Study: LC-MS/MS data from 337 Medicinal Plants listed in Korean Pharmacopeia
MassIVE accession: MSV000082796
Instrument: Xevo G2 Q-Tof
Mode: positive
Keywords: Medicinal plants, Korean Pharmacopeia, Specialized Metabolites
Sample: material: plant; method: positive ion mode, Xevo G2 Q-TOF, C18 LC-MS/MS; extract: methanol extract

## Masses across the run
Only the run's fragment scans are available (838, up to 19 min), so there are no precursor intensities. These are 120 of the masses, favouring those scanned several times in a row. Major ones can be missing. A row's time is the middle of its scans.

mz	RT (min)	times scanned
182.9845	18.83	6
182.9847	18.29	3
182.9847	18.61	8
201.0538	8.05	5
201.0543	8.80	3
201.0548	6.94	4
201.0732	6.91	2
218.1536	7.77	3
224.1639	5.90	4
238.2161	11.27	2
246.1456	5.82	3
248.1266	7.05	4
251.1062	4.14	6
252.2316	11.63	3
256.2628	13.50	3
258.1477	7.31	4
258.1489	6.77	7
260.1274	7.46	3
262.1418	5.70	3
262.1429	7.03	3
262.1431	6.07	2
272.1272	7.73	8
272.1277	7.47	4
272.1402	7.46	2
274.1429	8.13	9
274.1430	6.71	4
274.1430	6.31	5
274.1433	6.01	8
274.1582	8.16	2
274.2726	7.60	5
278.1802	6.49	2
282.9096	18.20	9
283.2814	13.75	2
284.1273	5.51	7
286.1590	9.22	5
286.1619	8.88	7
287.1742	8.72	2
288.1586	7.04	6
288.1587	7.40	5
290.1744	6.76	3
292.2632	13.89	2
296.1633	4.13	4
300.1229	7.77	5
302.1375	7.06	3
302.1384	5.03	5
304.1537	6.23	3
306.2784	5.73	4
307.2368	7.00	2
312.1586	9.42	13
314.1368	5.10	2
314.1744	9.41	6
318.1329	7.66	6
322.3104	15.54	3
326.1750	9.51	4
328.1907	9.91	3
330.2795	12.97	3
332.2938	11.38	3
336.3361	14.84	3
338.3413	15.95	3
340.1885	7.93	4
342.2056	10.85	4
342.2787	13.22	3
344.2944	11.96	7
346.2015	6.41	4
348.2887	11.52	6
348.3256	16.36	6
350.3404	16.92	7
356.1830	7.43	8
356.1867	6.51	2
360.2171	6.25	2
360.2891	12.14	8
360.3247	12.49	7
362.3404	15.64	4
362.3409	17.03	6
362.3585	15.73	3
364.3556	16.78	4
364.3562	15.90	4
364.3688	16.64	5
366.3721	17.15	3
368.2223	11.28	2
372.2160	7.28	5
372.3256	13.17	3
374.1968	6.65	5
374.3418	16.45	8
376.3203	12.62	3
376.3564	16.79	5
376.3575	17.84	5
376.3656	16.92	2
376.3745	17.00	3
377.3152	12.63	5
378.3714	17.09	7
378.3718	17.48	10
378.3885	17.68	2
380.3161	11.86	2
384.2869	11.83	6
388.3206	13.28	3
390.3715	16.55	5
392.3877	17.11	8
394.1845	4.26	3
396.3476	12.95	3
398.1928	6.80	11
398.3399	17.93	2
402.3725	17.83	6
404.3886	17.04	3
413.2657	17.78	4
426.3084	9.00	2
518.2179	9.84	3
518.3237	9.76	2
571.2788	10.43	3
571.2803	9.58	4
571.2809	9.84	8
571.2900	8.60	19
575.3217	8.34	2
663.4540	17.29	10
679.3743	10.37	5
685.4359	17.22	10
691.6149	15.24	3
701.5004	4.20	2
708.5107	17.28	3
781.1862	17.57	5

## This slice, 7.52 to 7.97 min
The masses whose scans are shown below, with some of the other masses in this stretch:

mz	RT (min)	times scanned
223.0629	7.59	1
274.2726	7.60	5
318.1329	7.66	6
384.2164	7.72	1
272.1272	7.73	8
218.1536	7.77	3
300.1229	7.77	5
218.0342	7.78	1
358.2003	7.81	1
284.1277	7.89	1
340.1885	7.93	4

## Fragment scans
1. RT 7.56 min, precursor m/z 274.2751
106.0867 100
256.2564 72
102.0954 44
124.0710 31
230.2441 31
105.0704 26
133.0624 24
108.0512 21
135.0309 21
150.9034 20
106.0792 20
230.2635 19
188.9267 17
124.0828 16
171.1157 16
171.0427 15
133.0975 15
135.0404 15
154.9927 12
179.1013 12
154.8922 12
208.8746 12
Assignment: Fragments with one fitting formula: 106.0867 C4H12NO2+.

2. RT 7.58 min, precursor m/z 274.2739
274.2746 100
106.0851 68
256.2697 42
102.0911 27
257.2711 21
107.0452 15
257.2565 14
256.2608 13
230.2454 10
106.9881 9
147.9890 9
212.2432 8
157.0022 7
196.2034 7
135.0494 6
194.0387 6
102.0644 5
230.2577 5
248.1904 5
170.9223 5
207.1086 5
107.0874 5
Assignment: Best ion formula, uncertain: C16H36NO2+.
Peaks: 102.0911 C5H12NO+; 106.0851 C4H12NO2+; 196.2034 C13H26N+; 230.2454 C14H32NO+ loss of C2H4O; 256.2608 C16H34NO+ loss of H2O; 274.2746 C16H36NO2+ precursor

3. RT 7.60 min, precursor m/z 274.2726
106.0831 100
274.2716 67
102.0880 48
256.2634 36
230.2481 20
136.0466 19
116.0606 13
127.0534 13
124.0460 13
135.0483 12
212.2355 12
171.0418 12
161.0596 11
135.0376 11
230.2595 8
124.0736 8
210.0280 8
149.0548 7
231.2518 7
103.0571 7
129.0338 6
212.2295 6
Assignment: Best ion formula, uncertain: C16H36NO2+. Some main peaks are unassigned, so the spectrum may be mixed.

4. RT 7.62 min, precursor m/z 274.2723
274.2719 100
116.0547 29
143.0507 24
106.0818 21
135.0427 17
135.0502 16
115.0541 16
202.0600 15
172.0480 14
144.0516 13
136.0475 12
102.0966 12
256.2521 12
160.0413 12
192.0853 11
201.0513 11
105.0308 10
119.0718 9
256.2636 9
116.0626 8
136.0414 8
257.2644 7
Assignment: Best ion formula, uncertain: C16H36NO2+. A better scan would help confirm this. Some main peaks are unassigned, so the spectrum may be mixed.

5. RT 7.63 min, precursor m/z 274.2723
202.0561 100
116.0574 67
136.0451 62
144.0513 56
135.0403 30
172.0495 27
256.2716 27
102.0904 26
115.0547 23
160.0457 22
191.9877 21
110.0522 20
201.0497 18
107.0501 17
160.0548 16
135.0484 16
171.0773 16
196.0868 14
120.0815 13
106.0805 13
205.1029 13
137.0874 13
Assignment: Best ion formula, uncertain: C16H36NO2+. A better scan would help confirm this. Some main peaks are unassigned, so the spectrum may be mixed.

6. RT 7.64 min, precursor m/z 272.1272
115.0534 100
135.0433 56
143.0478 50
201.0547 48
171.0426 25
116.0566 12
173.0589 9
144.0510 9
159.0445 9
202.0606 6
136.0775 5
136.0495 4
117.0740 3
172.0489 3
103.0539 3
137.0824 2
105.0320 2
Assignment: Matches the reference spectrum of Piperyline. Formula C16H17NO3, ion [M+H]+, structure O=C(C=CC=Cc1ccc2c(c1)OCO2)N1CCCC1.
Peaks: 103.0539 C8H7+; 105.0320 C7H5O+; 115.0534 C9H7+; 135.0433 C8H7O2+; 143.0478 C10H7O+; 159.0445 C10H7O2+; 171.0426 C11H7O2+; 173.0589 C11H9O2+ (piece *C=CC=Cc1ccc2c(c1)OCO2); 201.0547 C12H9O3+ (piece *C(=O)C=CC=Cc1ccc2c(c1)OCO2)

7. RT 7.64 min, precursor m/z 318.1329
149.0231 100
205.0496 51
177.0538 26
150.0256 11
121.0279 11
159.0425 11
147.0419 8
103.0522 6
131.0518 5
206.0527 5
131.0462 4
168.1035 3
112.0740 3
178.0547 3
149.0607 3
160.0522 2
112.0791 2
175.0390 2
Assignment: Ion formula C17H20NO5+; adduct and structure open.
Peaks: 103.0522 C8H7+; 121.0279 C7H5O2+; 147.0419 C9H7O2+; 149.0231 C8H5O3+; 159.0425 C10H7O2+; 177.0538 C10H9O3+; 205.0496 C11H9O4+

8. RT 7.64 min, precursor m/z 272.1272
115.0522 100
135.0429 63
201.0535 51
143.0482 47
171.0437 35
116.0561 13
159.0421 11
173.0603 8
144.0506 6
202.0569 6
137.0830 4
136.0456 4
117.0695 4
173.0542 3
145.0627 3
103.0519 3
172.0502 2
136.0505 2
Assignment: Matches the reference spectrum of Piperyline. Formula C16H17NO3, ion [M+H]+, structure O=C(C=CC=Cc1ccc2c(c1)OCO2)N1CCCC1.
Peaks: 115.0522 C9H7+; 117.0695 C9H9+; 135.0429 C8H7O2+; 143.0482 C10H7O+; 145.0627 C10H9O+; 159.0421 C10H7O2+; 171.0437 C11H7O2+; 201.0535 C12H9O3+ (piece *C(=O)C=CC=Cc1ccc2c(c1)OCO2)

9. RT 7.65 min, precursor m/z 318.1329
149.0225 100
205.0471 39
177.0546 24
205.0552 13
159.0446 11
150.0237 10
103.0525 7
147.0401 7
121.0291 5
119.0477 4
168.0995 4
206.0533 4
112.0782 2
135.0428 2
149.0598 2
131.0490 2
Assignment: Ion formula C17H20NO5+; adduct and structure open.
Peaks: 103.0525 C8H7+; 119.0477 C8H7O+; 149.0225 C8H5O3+; 168.0995 C9H14NO2+; 177.0546 C10H9O3+; 205.0471 C11H9O4+

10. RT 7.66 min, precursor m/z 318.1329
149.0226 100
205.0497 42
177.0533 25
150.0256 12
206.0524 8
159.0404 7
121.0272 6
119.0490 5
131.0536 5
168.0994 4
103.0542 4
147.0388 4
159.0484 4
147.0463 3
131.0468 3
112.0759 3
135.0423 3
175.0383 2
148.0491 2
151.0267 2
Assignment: Ion formula C17H20NO5+; adduct and structure open.
Peaks: 103.0542 C8H7+; 119.0490 C8H7O+; 121.0272 C7H5O2+; 149.0226 C8H5O3+; 177.0533 C10H9O3+; 205.0497 C11H9O4+

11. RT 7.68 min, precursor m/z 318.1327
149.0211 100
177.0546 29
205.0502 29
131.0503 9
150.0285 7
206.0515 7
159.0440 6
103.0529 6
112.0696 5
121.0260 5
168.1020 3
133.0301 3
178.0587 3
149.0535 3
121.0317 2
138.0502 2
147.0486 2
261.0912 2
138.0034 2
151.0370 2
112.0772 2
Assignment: Likely formula C17H19NO5 ([M+H]+, ion C17H20NO5+).
Possible structures for C17H19NO5 [M+H]+ (probability): Piperodione, O=C(CCC(=O)c1ccc2c(c1)OCO2)C(=O)N1CCCCC1: 0.47; none of these: 0.53
Peaks: 103.0529 C8H7+; 149.0211 C8H5O3+; 159.0440 C10H7O2+; 177.0546 C10H9O3+

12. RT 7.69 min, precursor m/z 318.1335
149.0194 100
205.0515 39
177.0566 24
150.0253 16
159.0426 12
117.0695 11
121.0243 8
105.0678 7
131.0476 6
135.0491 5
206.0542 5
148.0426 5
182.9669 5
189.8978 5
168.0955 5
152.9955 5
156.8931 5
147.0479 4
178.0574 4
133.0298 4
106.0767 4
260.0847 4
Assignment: Best ion formula, uncertain: C17H20NO5+. This ion alone may not settle the call. Some main peaks are unassigned, so the spectrum may be mixed.

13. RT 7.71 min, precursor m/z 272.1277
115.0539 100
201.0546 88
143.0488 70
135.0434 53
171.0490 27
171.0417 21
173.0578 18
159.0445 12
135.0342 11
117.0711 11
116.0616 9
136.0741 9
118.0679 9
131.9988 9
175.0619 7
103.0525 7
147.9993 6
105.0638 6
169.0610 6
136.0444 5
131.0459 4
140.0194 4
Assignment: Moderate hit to Piperyline, O=C(C=CC=Cc1ccc2c(c1)OCO2)N1CCCC1; C16H17NO3 as [M+H]+. The formula is firmer than the structure.
Peaks: 103.0525 C8H7+; 115.0539 C9H7+; 135.0434 C8H7O2+; 136.0741 C8H10NO+; 143.0488 C10H7O+; 159.0445 C10H7O2+; 171.0417 C11H7O2+; 173.0578 C11H9O2+ loss of C5H9NO; 201.0546 C12H9O3+ loss of C4H9N

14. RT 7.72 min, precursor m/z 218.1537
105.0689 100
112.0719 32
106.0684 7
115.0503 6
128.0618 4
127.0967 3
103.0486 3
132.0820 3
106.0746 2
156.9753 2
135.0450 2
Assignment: Ion formula C14H20NO+; adduct and structure open.
Peaks: 105.0689 C8H9+

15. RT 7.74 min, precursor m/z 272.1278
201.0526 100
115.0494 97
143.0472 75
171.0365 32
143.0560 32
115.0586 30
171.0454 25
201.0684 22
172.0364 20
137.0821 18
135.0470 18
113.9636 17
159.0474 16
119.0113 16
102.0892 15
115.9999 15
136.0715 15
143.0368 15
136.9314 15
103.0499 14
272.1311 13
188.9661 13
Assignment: Tentatively Piperyline, O=C(C=CC=Cc1ccc2c(c1)OCO2)N1CCCC1 (C16H17NO3, [M+H]+). Some main peaks are unassigned, so the spectrum may be mixed.

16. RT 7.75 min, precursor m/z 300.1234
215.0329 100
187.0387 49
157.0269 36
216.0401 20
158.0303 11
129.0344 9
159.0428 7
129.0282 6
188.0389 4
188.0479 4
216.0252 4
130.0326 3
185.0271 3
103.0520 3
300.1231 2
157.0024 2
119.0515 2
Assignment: Ion formula C17H18NO4+; adduct and structure open.
Peaks: 159.0428 C10H7O2+; 187.0387 C11H7O3+; 215.0329 C12H7O4+ loss of C5H11N; 300.1231 C17H18NO4+ precursor

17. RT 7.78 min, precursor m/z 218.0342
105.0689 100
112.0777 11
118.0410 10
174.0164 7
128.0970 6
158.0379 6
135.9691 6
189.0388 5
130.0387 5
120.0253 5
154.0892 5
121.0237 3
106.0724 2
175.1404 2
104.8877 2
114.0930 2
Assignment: Candidate ion formulas, none certain: C12H9ClNO+, score 0.17.

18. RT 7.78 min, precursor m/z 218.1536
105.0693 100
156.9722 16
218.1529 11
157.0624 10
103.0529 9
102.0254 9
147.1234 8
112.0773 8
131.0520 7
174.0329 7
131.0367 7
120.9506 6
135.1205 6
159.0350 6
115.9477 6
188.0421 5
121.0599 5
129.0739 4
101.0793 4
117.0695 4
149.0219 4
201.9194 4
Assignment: Best ion formula, uncertain: C14H20NO+.
Peaks: 103.0529 C8H7+; 105.0693 C8H9+; 218.1529 C14H20NO+ precursor

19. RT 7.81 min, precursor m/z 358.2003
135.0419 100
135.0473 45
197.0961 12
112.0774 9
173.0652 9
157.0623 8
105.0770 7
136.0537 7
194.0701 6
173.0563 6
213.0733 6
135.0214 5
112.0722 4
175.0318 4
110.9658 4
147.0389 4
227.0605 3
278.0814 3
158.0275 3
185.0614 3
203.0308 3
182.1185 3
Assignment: Best ion formula, uncertain: C21H28NO4+.
Peaks: 135.0419 C8H7O2+; 197.0961 C14H13O+

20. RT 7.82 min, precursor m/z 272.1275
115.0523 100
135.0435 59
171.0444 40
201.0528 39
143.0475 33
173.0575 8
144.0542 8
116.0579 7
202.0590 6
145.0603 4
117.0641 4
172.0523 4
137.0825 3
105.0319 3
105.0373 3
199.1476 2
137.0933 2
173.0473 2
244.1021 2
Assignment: Neutral formula C16H17NO3 ([M+H]+); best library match Piperyline, SMILES O=C(C=CC=Cc1ccc2c(c1)OCO2)N1CCCC1.
Peaks: 105.0319 C7H5O+; 115.0523 C9H7+; 135.0435 C8H7O2+; 143.0475 C10H7O+; 171.0444 C11H7O2+; 173.0575 C11H9O2+ (piece *C=CC=Cc1ccc2c(c1)OCO2); 201.0528 C12H9O3+ (piece *C(=O)C=CC=Cc1ccc2c(c1)OCO2)

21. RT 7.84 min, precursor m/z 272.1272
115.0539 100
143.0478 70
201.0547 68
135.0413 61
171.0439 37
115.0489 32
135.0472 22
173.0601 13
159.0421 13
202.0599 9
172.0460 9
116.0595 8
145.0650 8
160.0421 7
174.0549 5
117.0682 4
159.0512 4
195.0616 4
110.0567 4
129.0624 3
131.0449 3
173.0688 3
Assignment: [M+H]+ of C16H17NO3. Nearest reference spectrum Piperyline, O=C(C=CC=Cc1ccc2c(c1)OCO2)N1CCCC1; the fit is partial, so an isomer is as likely.
Peaks: 115.0539 C9H7+; 117.0682 C9H9+; 143.0478 C10H7O+; 145.0650 C10H9O+; 159.0421 C10H7O2+; 171.0439 C11H7O2+; 173.0601 C11H9O2+ loss of C5H9NO; 201.0547 C12H9O3+ loss of C4H9N

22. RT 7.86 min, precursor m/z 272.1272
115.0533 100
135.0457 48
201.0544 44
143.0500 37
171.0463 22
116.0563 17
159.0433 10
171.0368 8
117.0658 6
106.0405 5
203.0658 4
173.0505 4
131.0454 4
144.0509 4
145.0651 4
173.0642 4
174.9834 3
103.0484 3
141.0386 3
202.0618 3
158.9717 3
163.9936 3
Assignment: Ion formula C16H18NO3+; adduct and structure open. Likely class: Benzodioxoles. A better scan would help confirm this.
Peaks: 115.0533 C9H7+; 159.0433 C10H7O2+; 201.0544 C12H9O3+ loss of C4H9N

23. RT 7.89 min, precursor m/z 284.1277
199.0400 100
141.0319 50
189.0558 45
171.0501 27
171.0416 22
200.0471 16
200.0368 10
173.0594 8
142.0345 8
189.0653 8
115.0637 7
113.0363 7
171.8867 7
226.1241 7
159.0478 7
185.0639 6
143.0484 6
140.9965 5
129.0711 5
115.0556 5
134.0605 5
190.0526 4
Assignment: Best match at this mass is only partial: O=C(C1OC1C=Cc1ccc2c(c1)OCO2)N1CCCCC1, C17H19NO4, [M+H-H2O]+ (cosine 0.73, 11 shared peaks).

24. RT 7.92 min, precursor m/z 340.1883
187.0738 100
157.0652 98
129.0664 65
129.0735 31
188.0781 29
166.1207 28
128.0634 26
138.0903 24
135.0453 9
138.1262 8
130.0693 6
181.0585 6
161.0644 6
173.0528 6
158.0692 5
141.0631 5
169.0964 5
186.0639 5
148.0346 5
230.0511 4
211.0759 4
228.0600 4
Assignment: Best ion formula, uncertain: C21H26NO3+.
Peaks: 138.0903 C8H12NO+; 138.1262 C9H16N+; 157.0652 C11H9O+; 166.1207 C10H16NO+; 187.0738 C12H11O2+; 211.0759 C14H11O2+

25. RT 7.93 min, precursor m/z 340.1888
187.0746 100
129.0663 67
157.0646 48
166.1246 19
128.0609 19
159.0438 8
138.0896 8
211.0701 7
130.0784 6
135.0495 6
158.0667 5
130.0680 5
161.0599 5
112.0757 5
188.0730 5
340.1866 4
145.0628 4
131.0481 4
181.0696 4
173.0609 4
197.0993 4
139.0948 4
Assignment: Best ion formula, uncertain: C21H26NO3+.
Peaks: 112.0757 C6H10NO+; 138.0896 C8H12NO+; 157.0646 C11H9O+; 159.0438 C10H7O2+; 161.0599 C10H9O2+; 187.0746 C12H11O2+; 340.1866 C21H26NO3+ precursor

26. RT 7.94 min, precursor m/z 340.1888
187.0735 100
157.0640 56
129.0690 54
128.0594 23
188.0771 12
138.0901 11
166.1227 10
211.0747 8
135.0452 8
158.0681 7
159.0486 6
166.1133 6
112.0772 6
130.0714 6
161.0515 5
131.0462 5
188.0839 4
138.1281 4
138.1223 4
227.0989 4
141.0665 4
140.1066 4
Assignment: Best ion formula, uncertain: C21H26NO3+.
Peaks: 129.0690 C10H9+; 138.0901 C8H12NO+; 138.1281 C9H16N+; 157.0640 C11H9O+; 166.1227 C10H16NO+; 187.0735 C12H11O2+; 211.0747 C14H11O2+

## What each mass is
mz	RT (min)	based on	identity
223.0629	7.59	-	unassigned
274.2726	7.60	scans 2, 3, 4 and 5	tentatively C16H36NO2+
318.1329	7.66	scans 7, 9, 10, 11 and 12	probably C17H19NO5 [M+H]+
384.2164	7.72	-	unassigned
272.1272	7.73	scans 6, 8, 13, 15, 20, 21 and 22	putatively Piperyline, C16H17NO3 [M+H]+
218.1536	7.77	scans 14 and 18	C14H20NO+
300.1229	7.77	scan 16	C17H18NO4+
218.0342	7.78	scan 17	unassigned
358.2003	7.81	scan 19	tentatively C21H28NO4+
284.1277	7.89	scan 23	unassigned
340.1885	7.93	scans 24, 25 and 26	tentatively C21H26NO3+